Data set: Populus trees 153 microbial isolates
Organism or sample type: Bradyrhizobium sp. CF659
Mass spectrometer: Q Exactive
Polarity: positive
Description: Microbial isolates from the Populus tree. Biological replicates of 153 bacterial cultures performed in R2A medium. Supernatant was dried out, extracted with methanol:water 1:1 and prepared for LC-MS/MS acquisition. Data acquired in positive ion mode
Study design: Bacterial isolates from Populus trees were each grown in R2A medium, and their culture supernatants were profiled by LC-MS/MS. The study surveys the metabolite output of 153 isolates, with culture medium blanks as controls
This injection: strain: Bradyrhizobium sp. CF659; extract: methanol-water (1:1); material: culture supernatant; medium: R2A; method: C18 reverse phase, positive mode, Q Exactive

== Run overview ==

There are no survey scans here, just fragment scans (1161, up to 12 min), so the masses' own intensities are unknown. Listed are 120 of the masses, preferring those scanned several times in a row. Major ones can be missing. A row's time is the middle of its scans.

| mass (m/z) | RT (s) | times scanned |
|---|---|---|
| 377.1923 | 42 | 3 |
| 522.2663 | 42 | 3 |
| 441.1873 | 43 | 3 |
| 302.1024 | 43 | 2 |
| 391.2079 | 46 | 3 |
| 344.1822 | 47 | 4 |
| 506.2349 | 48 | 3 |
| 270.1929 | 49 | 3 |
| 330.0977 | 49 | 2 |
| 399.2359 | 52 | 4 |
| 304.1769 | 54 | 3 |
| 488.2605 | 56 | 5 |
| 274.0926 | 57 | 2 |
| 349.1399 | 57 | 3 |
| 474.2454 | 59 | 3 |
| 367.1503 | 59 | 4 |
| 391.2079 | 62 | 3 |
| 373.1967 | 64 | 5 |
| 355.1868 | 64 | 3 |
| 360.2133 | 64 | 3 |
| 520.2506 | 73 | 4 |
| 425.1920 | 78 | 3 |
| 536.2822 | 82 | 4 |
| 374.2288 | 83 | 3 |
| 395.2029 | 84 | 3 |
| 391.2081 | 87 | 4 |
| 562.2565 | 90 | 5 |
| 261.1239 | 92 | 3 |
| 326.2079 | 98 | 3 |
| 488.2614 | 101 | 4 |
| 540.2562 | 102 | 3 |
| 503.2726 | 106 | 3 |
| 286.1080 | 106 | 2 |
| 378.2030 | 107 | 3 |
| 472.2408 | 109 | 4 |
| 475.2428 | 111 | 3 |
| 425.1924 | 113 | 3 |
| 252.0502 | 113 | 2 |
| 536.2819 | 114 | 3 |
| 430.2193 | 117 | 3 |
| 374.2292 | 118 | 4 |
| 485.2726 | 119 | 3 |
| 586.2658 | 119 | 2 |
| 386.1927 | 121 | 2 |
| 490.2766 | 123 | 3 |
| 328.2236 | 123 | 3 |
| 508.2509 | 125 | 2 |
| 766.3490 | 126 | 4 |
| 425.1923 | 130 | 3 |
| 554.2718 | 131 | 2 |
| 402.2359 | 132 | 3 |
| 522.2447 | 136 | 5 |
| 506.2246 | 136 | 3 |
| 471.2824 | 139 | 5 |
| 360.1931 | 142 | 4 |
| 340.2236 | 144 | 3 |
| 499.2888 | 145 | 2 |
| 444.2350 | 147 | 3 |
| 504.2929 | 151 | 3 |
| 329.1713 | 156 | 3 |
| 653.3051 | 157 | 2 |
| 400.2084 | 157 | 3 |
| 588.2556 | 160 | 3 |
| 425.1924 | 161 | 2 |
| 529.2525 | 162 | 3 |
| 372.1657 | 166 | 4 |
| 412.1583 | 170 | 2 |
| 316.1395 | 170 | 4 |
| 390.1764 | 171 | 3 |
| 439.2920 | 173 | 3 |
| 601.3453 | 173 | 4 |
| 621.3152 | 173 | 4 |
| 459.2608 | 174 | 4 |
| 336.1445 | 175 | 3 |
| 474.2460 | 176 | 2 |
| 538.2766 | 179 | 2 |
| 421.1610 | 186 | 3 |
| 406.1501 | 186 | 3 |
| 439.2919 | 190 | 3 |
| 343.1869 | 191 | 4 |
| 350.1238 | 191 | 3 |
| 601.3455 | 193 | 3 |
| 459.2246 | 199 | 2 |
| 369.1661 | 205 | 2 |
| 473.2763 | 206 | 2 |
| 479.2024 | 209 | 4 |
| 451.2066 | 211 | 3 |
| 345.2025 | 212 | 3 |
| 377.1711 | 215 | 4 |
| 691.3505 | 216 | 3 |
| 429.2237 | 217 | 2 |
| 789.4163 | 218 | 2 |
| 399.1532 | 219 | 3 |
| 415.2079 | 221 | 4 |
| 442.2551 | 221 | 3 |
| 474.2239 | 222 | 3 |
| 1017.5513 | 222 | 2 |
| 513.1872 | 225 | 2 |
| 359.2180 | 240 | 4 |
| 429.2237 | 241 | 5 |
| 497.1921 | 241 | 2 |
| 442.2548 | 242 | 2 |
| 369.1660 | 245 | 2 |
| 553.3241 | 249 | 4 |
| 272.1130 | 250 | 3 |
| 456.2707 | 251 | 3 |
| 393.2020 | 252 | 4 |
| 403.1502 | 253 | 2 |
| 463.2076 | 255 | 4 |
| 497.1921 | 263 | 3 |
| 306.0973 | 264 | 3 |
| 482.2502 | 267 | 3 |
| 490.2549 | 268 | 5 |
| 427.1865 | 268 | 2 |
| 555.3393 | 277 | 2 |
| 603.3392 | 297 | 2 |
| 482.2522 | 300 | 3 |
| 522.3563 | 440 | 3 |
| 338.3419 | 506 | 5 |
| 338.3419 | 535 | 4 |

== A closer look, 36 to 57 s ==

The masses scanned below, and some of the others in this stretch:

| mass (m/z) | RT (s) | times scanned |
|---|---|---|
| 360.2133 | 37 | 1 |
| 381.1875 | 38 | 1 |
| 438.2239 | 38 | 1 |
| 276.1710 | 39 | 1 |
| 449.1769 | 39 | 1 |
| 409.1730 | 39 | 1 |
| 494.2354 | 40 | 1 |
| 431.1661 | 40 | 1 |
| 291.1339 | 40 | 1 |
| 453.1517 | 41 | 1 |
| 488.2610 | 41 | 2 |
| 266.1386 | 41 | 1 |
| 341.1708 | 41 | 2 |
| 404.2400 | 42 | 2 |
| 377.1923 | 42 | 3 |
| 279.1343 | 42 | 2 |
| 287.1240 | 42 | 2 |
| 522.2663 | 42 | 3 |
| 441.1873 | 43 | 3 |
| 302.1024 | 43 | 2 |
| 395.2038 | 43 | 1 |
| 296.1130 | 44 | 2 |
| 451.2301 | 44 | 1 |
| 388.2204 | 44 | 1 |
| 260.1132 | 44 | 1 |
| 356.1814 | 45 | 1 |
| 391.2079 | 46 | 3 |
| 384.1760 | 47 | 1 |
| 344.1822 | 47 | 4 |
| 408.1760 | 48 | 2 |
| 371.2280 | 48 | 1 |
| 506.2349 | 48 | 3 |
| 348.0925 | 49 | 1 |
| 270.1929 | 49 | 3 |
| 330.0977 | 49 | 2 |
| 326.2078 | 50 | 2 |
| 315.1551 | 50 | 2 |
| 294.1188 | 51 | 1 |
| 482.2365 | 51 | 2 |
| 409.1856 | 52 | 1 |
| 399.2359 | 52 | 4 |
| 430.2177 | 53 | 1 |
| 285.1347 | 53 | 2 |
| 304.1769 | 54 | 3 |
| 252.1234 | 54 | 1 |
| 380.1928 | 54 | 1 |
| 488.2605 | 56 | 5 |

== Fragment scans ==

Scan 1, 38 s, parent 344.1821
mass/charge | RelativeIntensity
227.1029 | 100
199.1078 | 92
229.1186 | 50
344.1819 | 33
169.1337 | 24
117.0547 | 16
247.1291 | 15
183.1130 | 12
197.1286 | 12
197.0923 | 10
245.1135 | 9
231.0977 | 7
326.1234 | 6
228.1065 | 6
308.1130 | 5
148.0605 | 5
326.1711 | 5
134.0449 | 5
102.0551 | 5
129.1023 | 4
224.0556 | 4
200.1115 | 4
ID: C15H26N3O6+; most likely C15H25N3O6 as [M+H]+. No structure assigned. Estimated probability 0.99. Likely class: Carboxylic acids and derivatives.
Chance of each structure for C15H25N3O6 [M+H]+: Pro-Glu-Val, CC(C)C(NC(=O)C(CCC(=O)O)NC(=O)C1CCCN1)C(=O)O, p=43% | none of these, p=57%
Peaks: 102.0551 = C4H8NO2+ | 117.0547 = C5H9O3+ | 134.0449 = C4H8NO4+ | 148.0605 = C5H10NO4+ | 169.1337 = C9H17N2O+ | 183.1130 = C9H15N2O2+ | 197.0923 = C9H13N2O3+ | 197.1286 = C10H17N2O2+ | 199.1078 = C9H15N2O3+ | 227.1029 = C10H15N2O4+ | 229.1186 = C10H17N2O4+ | 231.0977 = C9H15N2O5+ | 245.1135 = C10H17N2O5+ (C5H9NO lost) | 247.1291 = C10H19N2O5+ (C5H7NO lost) | 326.1711 = C15H24N3O5+ (H2O lost) | 344.1819 = C15H26N3O6+ precursor

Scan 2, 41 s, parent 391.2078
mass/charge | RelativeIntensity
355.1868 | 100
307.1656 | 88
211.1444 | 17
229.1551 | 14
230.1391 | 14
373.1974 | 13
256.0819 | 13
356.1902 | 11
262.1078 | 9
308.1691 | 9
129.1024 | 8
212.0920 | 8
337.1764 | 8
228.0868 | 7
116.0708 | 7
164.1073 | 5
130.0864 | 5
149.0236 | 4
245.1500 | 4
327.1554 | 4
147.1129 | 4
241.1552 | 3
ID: Best ion formula, uncertain: C17H31N2O8+. Estimated probability 0.76.
Peaks: 116.0708 = C5H10NO2+ | 130.0864 = C6H12NO2+ | 149.0236 = C8H5O3+ | 164.1073 = C10H14NO+ | 211.1444 = C11H19N2O2+ | 212.0920 = C10H14NO4+ | 228.0868 = C10H14NO5+ | 229.1551 = C11H21N2O3+ | 230.1391 = C11H20NO4+ | 245.1500 = C11H21N2O4+ | 262.1078 = C14H16NO4+ | 307.1656 = C16H23N2O4+ | 337.1764 = C17H25N2O5+ (3 H2O lost) | 355.1868 = C17H27N2O6+ (2 H2O lost) | 373.1974 = C17H29N2O7+ (H2O lost)

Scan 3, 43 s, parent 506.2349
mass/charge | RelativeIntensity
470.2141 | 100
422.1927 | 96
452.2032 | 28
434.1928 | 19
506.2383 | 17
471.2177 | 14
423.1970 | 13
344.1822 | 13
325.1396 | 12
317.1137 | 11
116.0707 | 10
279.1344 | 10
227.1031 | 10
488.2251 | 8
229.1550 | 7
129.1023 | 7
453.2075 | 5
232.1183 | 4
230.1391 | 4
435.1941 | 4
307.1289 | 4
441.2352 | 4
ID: C21H36N3O11+; most likely C21H35N3O11 as [M+H]+. No structure assigned. Estimated probability 0.84.
Peaks: 116.0707 = C5H10NO2+ | 227.1031 = C10H15N2O4+ | 229.1550 = C11H21N2O3+ | 230.1391 = C11H20NO4+ | 232.1183 = C10H18NO5+ | 279.1344 = C14H19N2O4+ | 325.1396 = C15H21N2O6+ | 344.1822 = C15H26N3O6+ | 422.1927 = C20H28N3O7+ | 434.1928 = C21H28N3O7+ | 452.2032 = C21H30N3O8+ (3 H2O lost) | 470.2141 = C21H32N3O9+ (2 H2O lost) | 488.2251 = C21H34N3O10+ (H2O lost) | 506.2383 = C21H36N3O11+ precursor

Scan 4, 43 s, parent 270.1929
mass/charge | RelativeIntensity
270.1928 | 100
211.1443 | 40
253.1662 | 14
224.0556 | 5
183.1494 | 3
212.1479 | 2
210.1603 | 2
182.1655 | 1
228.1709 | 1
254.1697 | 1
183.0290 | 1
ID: C12H24N5O2+; most likely C12H23N5O2 as [M+H]+. No structure assigned. Estimated probability 0.98.
Chance of each structure for C12H23N5O2 [M+H]+: cyclo(L-Leu-Arg), CC(C)CC1NC(=O)C(CCCNC(=N)N)NC1=O, p=42% | CCC(C)C1NC(=O)C(CCCNC(=N)N)NC1=O (in silico), p=4% | none of these, p=54%
Peaks: 183.1494 = C10H19N2O+ (C2H5N3O lost) | 210.1603 = C11H20N3O+ (CH4N2O lost) | 211.1443 = C11H19N2O2+ (CH5N3 lost) | 253.1662 = C12H21N4O2+ (NH3 lost) | 270.1928 = C12H24N5O2+ precursor

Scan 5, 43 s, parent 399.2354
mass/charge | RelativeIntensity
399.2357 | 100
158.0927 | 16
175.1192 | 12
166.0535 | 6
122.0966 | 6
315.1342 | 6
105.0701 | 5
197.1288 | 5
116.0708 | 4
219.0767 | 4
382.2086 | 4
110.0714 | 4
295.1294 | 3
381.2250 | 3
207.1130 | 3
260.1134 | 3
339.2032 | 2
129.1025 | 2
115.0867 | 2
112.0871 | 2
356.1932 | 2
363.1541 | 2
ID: [M+H]+ of C17H30N6O5; a weak lead is CC(C)CC(NC(=O)C1CCC(=O)N1)C(=O)NC(CCCN=C(N)N)C(=O)O or something close to it. Estimated probability 0.50.
Chance of each structure for C17H30N6O5 [M+H]+: CC(C)CC(NC(=O)C1CCC(=O)N1)C(=O)NC(CCCN=C(N)N)C(=O)O, p=13% | none of these, p=87%
Peaks: 105.0701 = C8H9+ | 110.0714 = C5H8N3+ | 112.0871 = C5H10N3+ | 115.0867 = C5H11N2O+ | 116.0708 = C5H10NO2+ | 122.0966 = C8H12N+ | 158.0927 = C6H12N3O2+ | 166.0535 = C11H6N2+• | 175.1192 = C6H15N4O2+ | 197.1288 = C10H17N2O2+ | 207.1130 = C11H15N2O2+ | 219.0767 = C11H11N2O3+ | 295.1294 = C14H19N2O5+ | 339.2032 = C16H27N4O4+ (CH4N2O lost) | 356.1932 = C15H26N5O5+ (C2H5N lost) | 381.2250 = C17H29N6O4+ (H2O lost) | 382.2086 = C17H28N5O5+ (NH3 lost) | 399.2357 = C17H31N6O5+ precursor

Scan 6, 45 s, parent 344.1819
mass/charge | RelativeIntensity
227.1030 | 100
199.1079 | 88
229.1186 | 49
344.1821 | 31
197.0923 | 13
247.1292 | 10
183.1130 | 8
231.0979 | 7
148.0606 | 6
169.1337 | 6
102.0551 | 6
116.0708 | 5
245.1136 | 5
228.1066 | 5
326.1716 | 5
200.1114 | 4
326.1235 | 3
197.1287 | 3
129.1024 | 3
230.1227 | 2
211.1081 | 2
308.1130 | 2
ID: C15H26N3O6+; most likely C15H25N3O6 as [M+H]+. No structure assigned. Estimated probability 1.00. Likely class: Carboxylic acids and derivatives.
Chance of each structure for C15H25N3O6 [M+H]+: Pro-Glu-Val, CC(C)C(NC(=O)C(CCC(=O)O)NC(=O)C1CCCN1)C(=O)O, p=43% | none of these, p=57%
Peaks: 102.0551 = C4H8NO2+ | 116.0708 = C5H10NO2+ | 148.0606 = C5H10NO4+ | 169.1337 = C9H17N2O+ | 183.1130 = C9H15N2O2+ | 197.0923 = C9H13N2O3+ | 199.1079 = C9H15N2O3+ | 227.1030 = C10H15N2O4+ | 229.1186 = C10H17N2O4+ | 231.0979 = C9H15N2O5+ | 245.1136 = C10H17N2O5+ (C5H9NO lost) | 247.1292 = C10H19N2O5+ (C5H7NO lost) | 326.1716 = C15H24N3O5+ (H2O lost) | 344.1821 = C15H26N3O6+ precursor

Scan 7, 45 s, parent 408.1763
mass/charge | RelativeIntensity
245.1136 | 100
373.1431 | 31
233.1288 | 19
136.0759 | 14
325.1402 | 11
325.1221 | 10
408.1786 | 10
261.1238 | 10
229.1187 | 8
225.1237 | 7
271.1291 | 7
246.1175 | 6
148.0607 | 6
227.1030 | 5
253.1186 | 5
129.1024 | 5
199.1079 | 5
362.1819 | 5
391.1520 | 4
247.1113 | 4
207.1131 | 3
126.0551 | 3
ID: [M+H]+ of C19H25N3O7; a weak lead is Tyr-Pro-Glu, NC(Cc1ccc(O)cc1)C(=O)N1CCCC1C(=O)NC(CCC(=O)O)C(=O)O or something close to it. Estimated probability 0.52.
Chance of each structure for C19H25N3O7 [M+H]+: Tyr-Pro-Glu, NC(Cc1ccc(O)cc1)C(=O)N1CCCC1C(=O)NC(CCC(=O)O)C(=O)O, p=34% | none of these, p=66%
Peaks: 136.0759 = C8H10NO+ | 148.0607 = C5H10NO4+ | 199.1079 = C9H15N2O3+ | 225.1237 = C11H17N2O3+ | 227.1030 = C10H15N2O4+ | 229.1187 = C10H17N2O4+ | 233.1288 = C13H17N2O2+ | 245.1136 = C10H17N2O5+ | 253.1186 = C12H17N2O4+ | 261.1238 = C14H17N2O3+ | 271.1291 = C12H19N2O5+ | 325.1402 = C15H21N2O6+ (C4H5NO lost) | 391.1520 = C19H23N2O7+ (NH3 lost) | 408.1786 = C19H26N3O7+ precursor

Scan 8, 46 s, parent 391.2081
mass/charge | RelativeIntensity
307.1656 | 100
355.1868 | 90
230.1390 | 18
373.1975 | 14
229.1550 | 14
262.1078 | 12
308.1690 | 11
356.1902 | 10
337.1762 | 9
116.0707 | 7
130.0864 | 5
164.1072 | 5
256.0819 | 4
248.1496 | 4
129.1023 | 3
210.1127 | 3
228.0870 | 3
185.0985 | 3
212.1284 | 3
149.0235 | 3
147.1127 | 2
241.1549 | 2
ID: Best ion formula, uncertain: C17H31N2O8+. Estimated probability 0.76.
Peaks: 116.0707 = C5H10NO2+ | 130.0864 = C6H12NO2+ | 164.1072 = C10H14NO+ | 229.1550 = C11H21N2O3+ | 230.1390 = C11H20NO4+ | 262.1078 = C14H16NO4+ | 307.1656 = C16H23N2O4+ | 337.1762 = C17H25N2O5+ (3 H2O lost) | 355.1868 = C17H27N2O6+ (2 H2O lost) | 373.1975 = C17H29N2O7+ (H2O lost)

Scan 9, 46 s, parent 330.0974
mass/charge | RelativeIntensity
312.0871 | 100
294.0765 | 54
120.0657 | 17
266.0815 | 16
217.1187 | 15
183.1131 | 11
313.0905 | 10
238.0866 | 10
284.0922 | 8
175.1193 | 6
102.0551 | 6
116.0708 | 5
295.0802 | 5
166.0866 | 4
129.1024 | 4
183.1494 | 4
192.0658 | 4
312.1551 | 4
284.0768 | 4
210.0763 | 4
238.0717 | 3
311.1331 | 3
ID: C17H16NO6+; most likely C17H15NO6 as [M+H]+. No structure assigned. Estimated probability 0.84.
Peaks: 102.0551 = C4H8NO2+ | 116.0708 = C5H10NO2+ | 166.0866 = C9H12NO2+ | 238.0866 = C15H12NO2+ (C2H4O4 lost) | 266.0815 = C16H12NO3+ (CH2O2 + H2O lost) | 284.0922 = C16H14NO4+ (CH2O2 lost) | 294.0765 = C17H12NO4+ (2 H2O lost) | 312.0871 = C17H14NO5+ (H2O lost)

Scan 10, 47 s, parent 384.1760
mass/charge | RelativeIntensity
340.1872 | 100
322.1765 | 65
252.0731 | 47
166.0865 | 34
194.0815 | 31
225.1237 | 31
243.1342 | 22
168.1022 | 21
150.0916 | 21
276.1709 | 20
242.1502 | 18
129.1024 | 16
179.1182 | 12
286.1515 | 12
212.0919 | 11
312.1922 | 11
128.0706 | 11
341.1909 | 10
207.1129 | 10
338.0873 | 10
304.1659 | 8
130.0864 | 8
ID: Ion formula C17H26N3O7+; adduct and structure open. Estimated probability 0.97. Likely class: Carboxylic acids and derivatives.
Peaks: 128.0706 = C6H10NO2+ | 130.0864 = C6H12NO2+ | 150.0916 = C9H12NO+ | 166.0865 = C9H12NO2+ | 168.1022 = C9H14NO2+ | 179.1182 = C10H15N2O+ | 194.0815 = C10H12NO3+ | 207.1129 = C11H15N2O2+ | 212.0919 = C10H14NO4+ | 225.1237 = C11H17N2O3+ | 242.1502 = C11H20N3O3+ | 243.1342 = C11H19N2O4+ | 276.1709 = C15H22N3O2+ | 286.1515 = C13H22N2O5+• | 304.1659 = C16H22N3O3+ (CH4O4 lost) | 312.1922 = C15H26N3O4+ (C2O3 lost) | 322.1765 = C16H24N3O4+ (CH2O3 lost) | 340.1872 = C16H26N3O5+ (CO2 lost)

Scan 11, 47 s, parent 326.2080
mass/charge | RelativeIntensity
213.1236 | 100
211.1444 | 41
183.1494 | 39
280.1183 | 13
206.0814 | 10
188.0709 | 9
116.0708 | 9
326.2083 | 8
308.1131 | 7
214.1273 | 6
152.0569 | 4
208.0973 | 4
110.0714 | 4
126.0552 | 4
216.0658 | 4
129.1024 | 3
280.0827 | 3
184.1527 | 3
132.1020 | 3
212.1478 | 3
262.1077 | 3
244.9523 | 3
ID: C16H28N3O4+; most likely C16H27N3O4 as [M+H]+. No structure assigned. Estimated probability 0.96. Likely class: Polypeptides.
Chance of each structure for C16H27N3O4 [M+H]+: Ile-Pro-Pro, CCC(C)C(N)C(=O)N1CCCC1C(=O)N1CCCC1C(=O)O, p=47% | Leu-Pro-Pro, CC(C)CC(N)C(=O)N1CCCC1C(=O)N1CCCC1C(=O)O, p=32% | none of these, p=21%
Peaks: 116.0708 = C5H10NO2+ | 183.1494 = C10H19N2O+ | 211.1444 = C11H19N2O2+ | 213.1236 = C10H17N2O3+ | 326.2083 = C16H28N3O4+ precursor

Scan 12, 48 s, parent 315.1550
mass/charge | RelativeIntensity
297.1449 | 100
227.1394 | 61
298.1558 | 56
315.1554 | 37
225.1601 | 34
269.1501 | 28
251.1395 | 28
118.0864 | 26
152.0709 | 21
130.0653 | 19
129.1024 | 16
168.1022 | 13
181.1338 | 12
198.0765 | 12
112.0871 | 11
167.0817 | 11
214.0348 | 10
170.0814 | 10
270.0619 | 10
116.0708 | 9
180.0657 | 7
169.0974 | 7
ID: C14H23N2O6+; most likely C14H22N2O6 as [M+H]+. No structure assigned. Estimated probability 0.88. Likely class: Carboxylic acids and derivatives.
Peaks: 116.0708 = C5H10NO2+ | 118.0864 = C5H12NO2+ | 130.0653 = C9H8N+ | 152.0709 = C8H10NO2+ | 167.0817 = C8H11N2O2+ | 168.1022 = C9H14NO2+ | 169.0974 = C8H13N2O2+ | 170.0814 = C8H12NO3+ | 180.0657 = C9H10NO3+ | 181.1338 = C10H17N2O+ | 198.0765 = C9H12NO4+ | 214.0348 = C8H8NO6+ | 225.1601 = C12H21N2O2+ (C2H2O4 lost) | 227.1394 = C11H19N2O3+ (C3H4O3 lost) | 251.1395 = C13H19N2O3+ (CH2O2 + H2O lost) | 269.1501 = C13H21N2O4+ (CH2O2 lost) | 297.1449 = C14H21N2O5+ (H2O lost) | 315.1554 = C14H23N2O6+ precursor

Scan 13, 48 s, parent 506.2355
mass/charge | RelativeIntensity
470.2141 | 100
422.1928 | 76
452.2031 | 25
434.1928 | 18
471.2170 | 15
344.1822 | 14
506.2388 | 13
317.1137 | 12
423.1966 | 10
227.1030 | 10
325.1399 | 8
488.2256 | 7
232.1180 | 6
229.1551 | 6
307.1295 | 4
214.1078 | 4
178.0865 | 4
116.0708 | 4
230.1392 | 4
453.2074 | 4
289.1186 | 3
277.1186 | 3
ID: C21H36N3O11+; most likely C21H35N3O11 as [M+H]+. No structure assigned. Estimated probability 0.84.
Peaks: 178.0865 = C10H12NO2+ | 214.1078 = C10H16NO4+ | 227.1030 = C10H15N2O4+ | 229.1551 = C11H21N2O3+ | 232.1180 = C10H18NO5+ | 325.1399 = C15H21N2O6+ | 344.1822 = C15H26N3O6+ | 422.1928 = C20H28N3O7+ | 434.1928 = C21H28N3O7+ | 452.2031 = C21H30N3O8+ (3 H2O lost) | 470.2141 = C21H32N3O9+ (2 H2O lost) | 488.2256 = C21H34N3O10+ (H2O lost) | 506.2388 = C21H36N3O11+ precursor

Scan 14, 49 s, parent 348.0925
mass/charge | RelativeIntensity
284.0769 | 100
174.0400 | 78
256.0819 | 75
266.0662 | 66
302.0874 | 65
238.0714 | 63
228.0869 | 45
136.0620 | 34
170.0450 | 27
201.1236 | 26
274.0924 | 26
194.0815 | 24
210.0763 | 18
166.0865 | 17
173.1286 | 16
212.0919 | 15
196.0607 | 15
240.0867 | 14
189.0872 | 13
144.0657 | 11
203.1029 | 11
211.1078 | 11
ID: Best ion formula, uncertain: C13H18NO10+. Estimated probability 0.82.
Peaks: 144.0657 = C6H10NO3+ | 166.0865 = C9H12NO2+ | 170.0450 = C7H8NO4+ | 174.0400 = C6H8NO5+ | 194.0815 = C10H12NO3+ | 196.0607 = C9H10NO4+ | 210.0763 = C10H12NO4+ | 212.0919 = C10H14NO4+ | 228.0869 = C10H14NO5+ | 238.0714 = C11H12NO5+ | 240.0867 = C11H14NO5+ | 256.0819 = C11H14NO6+ (C2H4O4 lost) | 266.0662 = C12H12NO6+ | 274.0924 = C11H16NO7+ (C2H2O3 lost) | 284.0769 = C12H14NO7+ (CH2O2 + H2O lost) | 302.0874 = C12H16NO8+ (CH2O2 lost)

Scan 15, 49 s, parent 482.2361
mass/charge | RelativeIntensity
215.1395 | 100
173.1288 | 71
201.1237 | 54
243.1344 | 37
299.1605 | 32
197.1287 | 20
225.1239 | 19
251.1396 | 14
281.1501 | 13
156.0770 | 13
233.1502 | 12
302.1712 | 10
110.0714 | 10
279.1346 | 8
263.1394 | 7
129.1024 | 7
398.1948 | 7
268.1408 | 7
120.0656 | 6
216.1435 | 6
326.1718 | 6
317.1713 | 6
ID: Best ion formula, uncertain: C19H36N3O11+. Estimated probability 0.68.
Peaks: 110.0714 = C5H8N3+ | 156.0770 = C6H10N3O2+ | 173.1288 = C8H17N2O2+ | 197.1287 = C10H17N2O2+ | 201.1237 = C9H17N2O3+ | 215.1395 = C10H19N2O3+ | 225.1239 = C11H17N2O3+ | 233.1502 = C10H21N2O4+ | 243.1344 = C11H19N2O4+ | 251.1396 = C13H19N2O3+ | 263.1394 = C14H19N2O3+ | 299.1605 = C14H23N2O5+ | 302.1712 = C13H24N3O5+ | 317.1713 = C14H25N2O6+

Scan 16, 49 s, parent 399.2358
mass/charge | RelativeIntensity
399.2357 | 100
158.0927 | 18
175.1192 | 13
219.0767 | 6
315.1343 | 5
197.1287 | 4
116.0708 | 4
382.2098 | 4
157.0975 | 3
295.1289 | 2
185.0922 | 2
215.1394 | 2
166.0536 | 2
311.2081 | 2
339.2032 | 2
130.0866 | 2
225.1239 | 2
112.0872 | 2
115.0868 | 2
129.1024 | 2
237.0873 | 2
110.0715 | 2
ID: [M+H]+ of C17H30N6O5; a weak lead is CC(C)CC(NC(=O)C1CCC(=O)N1)C(=O)NC(CCCN=C(N)N)C(=O)O or something close to it. Estimated probability 0.51.
Chance of each structure for C17H30N6O5 [M+H]+: CC(C)CC(NC(=O)C1CCC(=O)N1)C(=O)NC(CCCN=C(N)N)C(=O)O, p=14% | none of these, p=86%
Peaks: 110.0715 = C5H8N3+ | 112.0872 = C5H10N3+ | 115.0868 = C5H11N2O+ | 116.0708 = C5H10NO2+ | 130.0866 = C6H12NO2+ | 157.0975 = C7H13N2O2+ | 158.0927 = C6H12N3O2+ | 166.0536 = C11H6N2+• | 175.1192 = C6H15N4O2+ | 185.0922 = C8H13N2O3+ | 197.1287 = C10H17N2O2+ | 215.1394 = C10H19N2O3+ | 219.0767 = C11H11N2O3+ | 225.1239 = C11H17N2O3+ | 237.0873 = C11H13N2O4+ | 295.1289 = C14H19N2O5+ | 311.2081 = C15H27N4O3+ (C2H4N2O2 lost) | 339.2032 = C16H27N4O4+ (CH4N2O lost) | 382.2098 = C17H28N5O5+ (NH3 lost) | 399.2357 = C17H31N6O5+ precursor

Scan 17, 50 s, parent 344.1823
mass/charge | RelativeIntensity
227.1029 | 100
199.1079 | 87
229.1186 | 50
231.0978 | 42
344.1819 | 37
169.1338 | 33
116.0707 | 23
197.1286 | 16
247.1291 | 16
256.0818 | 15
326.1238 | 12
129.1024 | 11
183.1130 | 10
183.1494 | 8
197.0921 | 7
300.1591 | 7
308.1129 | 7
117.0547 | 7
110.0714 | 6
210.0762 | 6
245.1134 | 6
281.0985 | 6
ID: C15H26N3O6+; most likely C15H25N3O6 as [M+H]+. No structure assigned. Estimated probability 0.97.
Chance of each structure for C15H25N3O6 [M+H]+: Pro-Glu-Val, CC(C)C(NC(=O)C(CCC(=O)O)NC(=O)C1CCCN1)C(=O)O, p=43% | none of these, p=57%
Peaks: 110.0714 = C5H8N3+ | 116.0707 = C5H10NO2+ | 117.0547 = C5H9O3+ | 169.1338 = C9H17N2O+ | 183.1130 = C9H15N2O2+ | 183.1494 = C10H19N2O+ | 197.0921 = C9H13N2O3+ | 197.1286 = C10H17N2O2+ | 199.1079 = C9H15N2O3+ | 210.0762 = C10H12NO4+ | 227.1029 = C10H15N2O4+ | 229.1186 = C10H17N2O4+ | 231.0978 = C9H15N2O5+ | 245.1134 = C10H17N2O5+ (C5H9NO lost) | 247.1291 = C10H19N2O5+ (C5H7NO lost) | 256.0818 = C11H14NO6+ (C4H12N2 lost) | 344.1819 = C15H26N3O6+ precursor

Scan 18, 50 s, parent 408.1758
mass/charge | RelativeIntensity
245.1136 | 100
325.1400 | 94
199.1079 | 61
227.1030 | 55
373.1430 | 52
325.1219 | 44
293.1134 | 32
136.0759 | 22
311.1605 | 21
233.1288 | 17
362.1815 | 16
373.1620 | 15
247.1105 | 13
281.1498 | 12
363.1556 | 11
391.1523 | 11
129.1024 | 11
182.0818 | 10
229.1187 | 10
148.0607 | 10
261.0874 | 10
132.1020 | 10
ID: Best ion formula, uncertain: C19H26N3O7+. Estimated probability 0.61.
Chance of each structure for C19H25N3O7 [M+H]+: Tyr-Pro-Glu, NC(Cc1ccc(O)cc1)C(=O)N1CCCC1C(=O)NC(CCC(=O)O)C(=O)O, p=14% | none of these, p=86%
Peaks: 132.1020 = C6H14NO2+ | 136.0759 = C8H10NO+ | 148.0607 = C5H10NO4+ | 182.0818 = C9H12NO3+ | 199.1079 = C9H15N2O3+ | 227.1030 = C10H15N2O4+ | 229.1187 = C10H17N2O4+ | 233.1288 = C13H17N2O2+ | 245.1136 = C10H17N2O5+ | 247.1105 = C16H13N3+• | 261.0874 = C13H13N2O4+ | 281.1498 = C14H21N2O4+ | 293.1134 = C14H17N2O5+ | 311.1605 = C15H23N2O5+ (C4H3NO2 lost) | 325.1400 = C15H21N2O6+ (C4H5NO lost) | 363.1556 = C18H23N2O6+ (CH3NO lost) | 373.1620 = C19H23N3O5+•

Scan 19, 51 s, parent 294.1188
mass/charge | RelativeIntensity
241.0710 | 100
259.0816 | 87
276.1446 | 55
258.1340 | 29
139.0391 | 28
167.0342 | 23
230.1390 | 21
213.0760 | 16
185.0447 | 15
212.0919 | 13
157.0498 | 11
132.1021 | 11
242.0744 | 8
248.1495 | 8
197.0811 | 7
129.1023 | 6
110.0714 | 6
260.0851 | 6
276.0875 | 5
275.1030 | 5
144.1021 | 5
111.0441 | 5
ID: C11H20NO8+; most likely C11H16O8 as [M+NH4]+. No structure assigned. Estimated probability 0.96.
Peaks: 111.0441 = C6H7O2+ | 139.0391 = C7H7O3+ | 157.0498 = C7H9O4+ | 167.0342 = C8H7O4+ | 185.0447 = C8H9O5+ | 197.0811 = C10H13O4+ | 212.0919 = C10H14NO4+ | 213.0760 = C10H13O5+ | 241.0710 = C11H13O6+ (2 H2O + NH3 lost) | 259.0816 = C11H15O7+ (H2O + NH3 lost)

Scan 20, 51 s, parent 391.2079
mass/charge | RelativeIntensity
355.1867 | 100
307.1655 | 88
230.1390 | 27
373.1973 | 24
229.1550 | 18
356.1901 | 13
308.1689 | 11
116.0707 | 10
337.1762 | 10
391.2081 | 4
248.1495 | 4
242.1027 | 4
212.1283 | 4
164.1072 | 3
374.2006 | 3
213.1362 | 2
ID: C17H31N2O8+; most likely C17H30N2O8 as [M+H]+. No structure assigned. Estimated probability 0.97. Likely class: Carboxylic acids and derivatives.
Chance of each structure for C17H30N2O8 [M+H]+: CC(C)CC(NCC(=O)C(O)C(O)C(O)CO)C(=O)N1CCCC1C(=O)O (in silico), p=15% | none of these, p=85%
Peaks: 116.0707 = C5H10NO2+ | 229.1550 = C11H21N2O3+ | 230.1390 = C11H20NO4+ | 307.1655 = C16H23N2O4+ | 337.1762 = C17H25N2O5+ (3 H2O lost) | 355.1867 = C17H27N2O6+ (2 H2O lost) | 373.1973 = C17H29N2O7+ (H2O lost) | 391.2081 = C17H31N2O8+ precursor

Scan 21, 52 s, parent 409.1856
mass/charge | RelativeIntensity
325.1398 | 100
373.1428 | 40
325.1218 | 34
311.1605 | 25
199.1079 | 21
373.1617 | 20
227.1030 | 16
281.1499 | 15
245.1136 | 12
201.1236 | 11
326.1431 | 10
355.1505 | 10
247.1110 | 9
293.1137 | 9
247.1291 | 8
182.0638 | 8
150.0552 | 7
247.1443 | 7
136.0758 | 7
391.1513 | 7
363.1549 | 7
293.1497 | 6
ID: Small ions: 136.0758 C8H10NO+. Formula: undetermined. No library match.

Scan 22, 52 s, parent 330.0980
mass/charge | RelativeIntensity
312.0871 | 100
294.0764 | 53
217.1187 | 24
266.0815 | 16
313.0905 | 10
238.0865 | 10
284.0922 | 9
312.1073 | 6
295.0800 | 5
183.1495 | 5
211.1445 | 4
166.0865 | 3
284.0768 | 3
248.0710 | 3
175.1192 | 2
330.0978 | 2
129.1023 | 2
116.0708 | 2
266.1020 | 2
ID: C17H16NO6+; most likely C17H15NO6 as [M+H]+. No structure assigned. Estimated probability 0.84.
Peaks: 238.0865 = C15H12NO2+ (C2H4O4 lost) | 266.0815 = C16H12NO3+ (CH2O2 + H2O lost) | 284.0922 = C16H14NO4+ (CH2O2 lost) | 294.0764 = C17H12NO4+ (2 H2O lost) | 312.0871 = C17H14NO5+ (H2O lost) | 330.0978 = C17H16NO6+ precursor

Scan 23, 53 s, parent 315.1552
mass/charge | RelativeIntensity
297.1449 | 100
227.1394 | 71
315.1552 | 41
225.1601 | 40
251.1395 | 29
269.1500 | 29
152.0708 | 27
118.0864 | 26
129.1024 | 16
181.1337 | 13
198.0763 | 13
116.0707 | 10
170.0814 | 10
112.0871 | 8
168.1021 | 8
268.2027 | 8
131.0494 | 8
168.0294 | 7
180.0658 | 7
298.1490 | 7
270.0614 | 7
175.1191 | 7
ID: C14H23N2O6+; most likely C14H22N2O6 as [M+H]+. No structure assigned. Estimated probability 0.88. Likely class: Carboxylic acids and derivatives.
Peaks: 116.0707 = C5H10NO2+ | 118.0864 = C5H12NO2+ | 131.0494 = C9H7O+ | 152.0708 = C8H10NO2+ | 168.0294 = C7H6NO4+ | 168.1021 = C9H14NO2+ | 170.0814 = C8H12NO3+ | 180.0658 = C9H10NO3+ | 181.1337 = C10H17N2O+ | 198.0763 = C9H12NO4+ | 225.1601 = C12H21N2O2+ (C2H2O4 lost) | 227.1394 = C11H19N2O3+ (C3H4O3 lost) | 251.1395 = C13H19N2O3+ (CH2O2 + H2O lost) | 269.1500 = C13H21N2O4+ (CH2O2 lost) | 297.1449 = C14H21N2O5+ (H2O lost) | 315.1552 = C14H23N2O6+ precursor

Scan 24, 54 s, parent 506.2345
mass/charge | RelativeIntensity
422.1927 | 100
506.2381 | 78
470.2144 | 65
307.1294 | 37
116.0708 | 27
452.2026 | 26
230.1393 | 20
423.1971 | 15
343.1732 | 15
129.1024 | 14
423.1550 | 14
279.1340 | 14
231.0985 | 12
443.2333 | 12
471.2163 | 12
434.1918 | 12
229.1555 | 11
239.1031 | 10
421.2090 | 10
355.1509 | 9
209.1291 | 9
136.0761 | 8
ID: Mass differences fit 2 H2O to 470.2144, 3 H2O to 452.2026. Small ions: 136.0761 C8H10NO+, 116.0708 C5H10NO2+. Formula: undetermined. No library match.

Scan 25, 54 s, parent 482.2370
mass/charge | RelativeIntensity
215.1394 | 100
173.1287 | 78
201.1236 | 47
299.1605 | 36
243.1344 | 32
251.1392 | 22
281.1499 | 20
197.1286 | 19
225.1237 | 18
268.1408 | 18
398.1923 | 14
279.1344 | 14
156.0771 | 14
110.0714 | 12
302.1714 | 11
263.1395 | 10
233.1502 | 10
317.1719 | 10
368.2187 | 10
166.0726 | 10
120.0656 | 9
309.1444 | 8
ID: Best ion formula, uncertain: C19H36N3O11+. Estimated probability 0.68.
Peaks: 110.0714 = C5H8N3+ | 156.0771 = C6H10N3O2+ | 173.1287 = C8H17N2O2+ | 197.1286 = C10H17N2O2+ | 201.1236 = C9H17N2O3+ | 215.1394 = C10H19N2O3+ | 225.1237 = C11H17N2O3+ | 233.1502 = C10H21N2O4+ | 243.1344 = C11H19N2O4+ | 251.1392 = C13H19N2O3+ | 263.1395 = C14H19N2O3+ | 268.1408 = C13H20N2O4+• | 299.1605 = C14H23N2O5+ | 302.1714 = C13H24N3O5+ | 317.1719 = C14H25N2O6+ | 368.2187 = C18H30N3O5+ | 398.1923 = C18H28N3O7+

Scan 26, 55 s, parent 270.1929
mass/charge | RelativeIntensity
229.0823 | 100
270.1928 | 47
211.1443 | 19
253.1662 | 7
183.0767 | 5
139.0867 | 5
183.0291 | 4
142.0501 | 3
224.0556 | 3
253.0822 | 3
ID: Ion formula C12H24N5O2+; adduct and structure open. This scan alone may not settle the call. Much of the strong signal is not assigned to this ion.

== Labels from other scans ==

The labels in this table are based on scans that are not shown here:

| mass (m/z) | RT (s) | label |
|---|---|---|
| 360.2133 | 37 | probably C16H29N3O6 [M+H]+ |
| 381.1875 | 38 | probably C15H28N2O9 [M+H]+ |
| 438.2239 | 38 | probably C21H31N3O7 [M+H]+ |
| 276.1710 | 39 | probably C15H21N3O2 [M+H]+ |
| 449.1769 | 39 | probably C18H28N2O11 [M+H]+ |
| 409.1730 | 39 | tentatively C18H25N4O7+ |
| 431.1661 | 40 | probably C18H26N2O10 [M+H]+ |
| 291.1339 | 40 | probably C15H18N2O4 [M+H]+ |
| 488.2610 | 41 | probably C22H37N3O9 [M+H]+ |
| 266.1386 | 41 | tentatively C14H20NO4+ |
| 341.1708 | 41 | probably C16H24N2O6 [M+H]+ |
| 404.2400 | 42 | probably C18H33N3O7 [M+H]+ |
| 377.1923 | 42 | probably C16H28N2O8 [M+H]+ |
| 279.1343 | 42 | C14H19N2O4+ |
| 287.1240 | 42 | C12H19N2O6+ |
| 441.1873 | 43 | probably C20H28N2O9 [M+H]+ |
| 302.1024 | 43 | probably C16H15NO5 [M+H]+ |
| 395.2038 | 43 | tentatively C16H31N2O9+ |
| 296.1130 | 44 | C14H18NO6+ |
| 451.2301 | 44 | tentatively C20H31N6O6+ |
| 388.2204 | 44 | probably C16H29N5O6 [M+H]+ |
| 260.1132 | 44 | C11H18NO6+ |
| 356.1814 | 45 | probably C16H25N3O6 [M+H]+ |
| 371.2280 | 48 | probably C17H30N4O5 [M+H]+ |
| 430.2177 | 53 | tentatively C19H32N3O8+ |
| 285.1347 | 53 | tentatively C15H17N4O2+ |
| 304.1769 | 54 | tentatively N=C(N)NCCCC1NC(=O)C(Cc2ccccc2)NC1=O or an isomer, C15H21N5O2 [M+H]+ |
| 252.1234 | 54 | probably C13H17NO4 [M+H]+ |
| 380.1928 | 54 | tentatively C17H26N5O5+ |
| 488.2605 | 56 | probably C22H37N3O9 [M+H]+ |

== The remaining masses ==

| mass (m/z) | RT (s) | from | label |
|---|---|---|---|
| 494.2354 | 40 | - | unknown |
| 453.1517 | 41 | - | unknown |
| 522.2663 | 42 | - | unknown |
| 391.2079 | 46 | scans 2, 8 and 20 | probably C17H30N2O8 [M+H]+ |
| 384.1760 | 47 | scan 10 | C17H26N3O7+ |
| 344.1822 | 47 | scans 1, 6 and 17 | probably C15H25N3O6 [M+H]+ |
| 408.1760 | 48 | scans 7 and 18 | tentatively Tyr-Pro-Glu or an isomer, C19H25N3O7 [M+H]+ |
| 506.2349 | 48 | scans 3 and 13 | probably C21H35N3O11 [M+H]+ |
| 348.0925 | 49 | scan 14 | tentatively C13H18NO10+ |
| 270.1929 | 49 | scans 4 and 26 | probably C12H23N5O2 [M+H]+ |
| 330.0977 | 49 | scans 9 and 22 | probably C17H15NO6 [M+H]+ |
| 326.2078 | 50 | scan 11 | probably C16H27N3O4 [M+H]+ |
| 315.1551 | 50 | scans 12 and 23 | probably C14H22N2O6 [M+H]+ |
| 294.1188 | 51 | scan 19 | probably C11H16O8 [M+NH4]+ |
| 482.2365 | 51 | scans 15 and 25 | tentatively C19H36N3O11+ |
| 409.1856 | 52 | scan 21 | unknown |
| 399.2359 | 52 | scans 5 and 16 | tentatively CC(C)CC(NC(=O)C1CCC(=O)N1)C(=O)NC(CCCN=C(N)N)C(=O)O or an isomer, C17H30N6O5 [M+H]+ |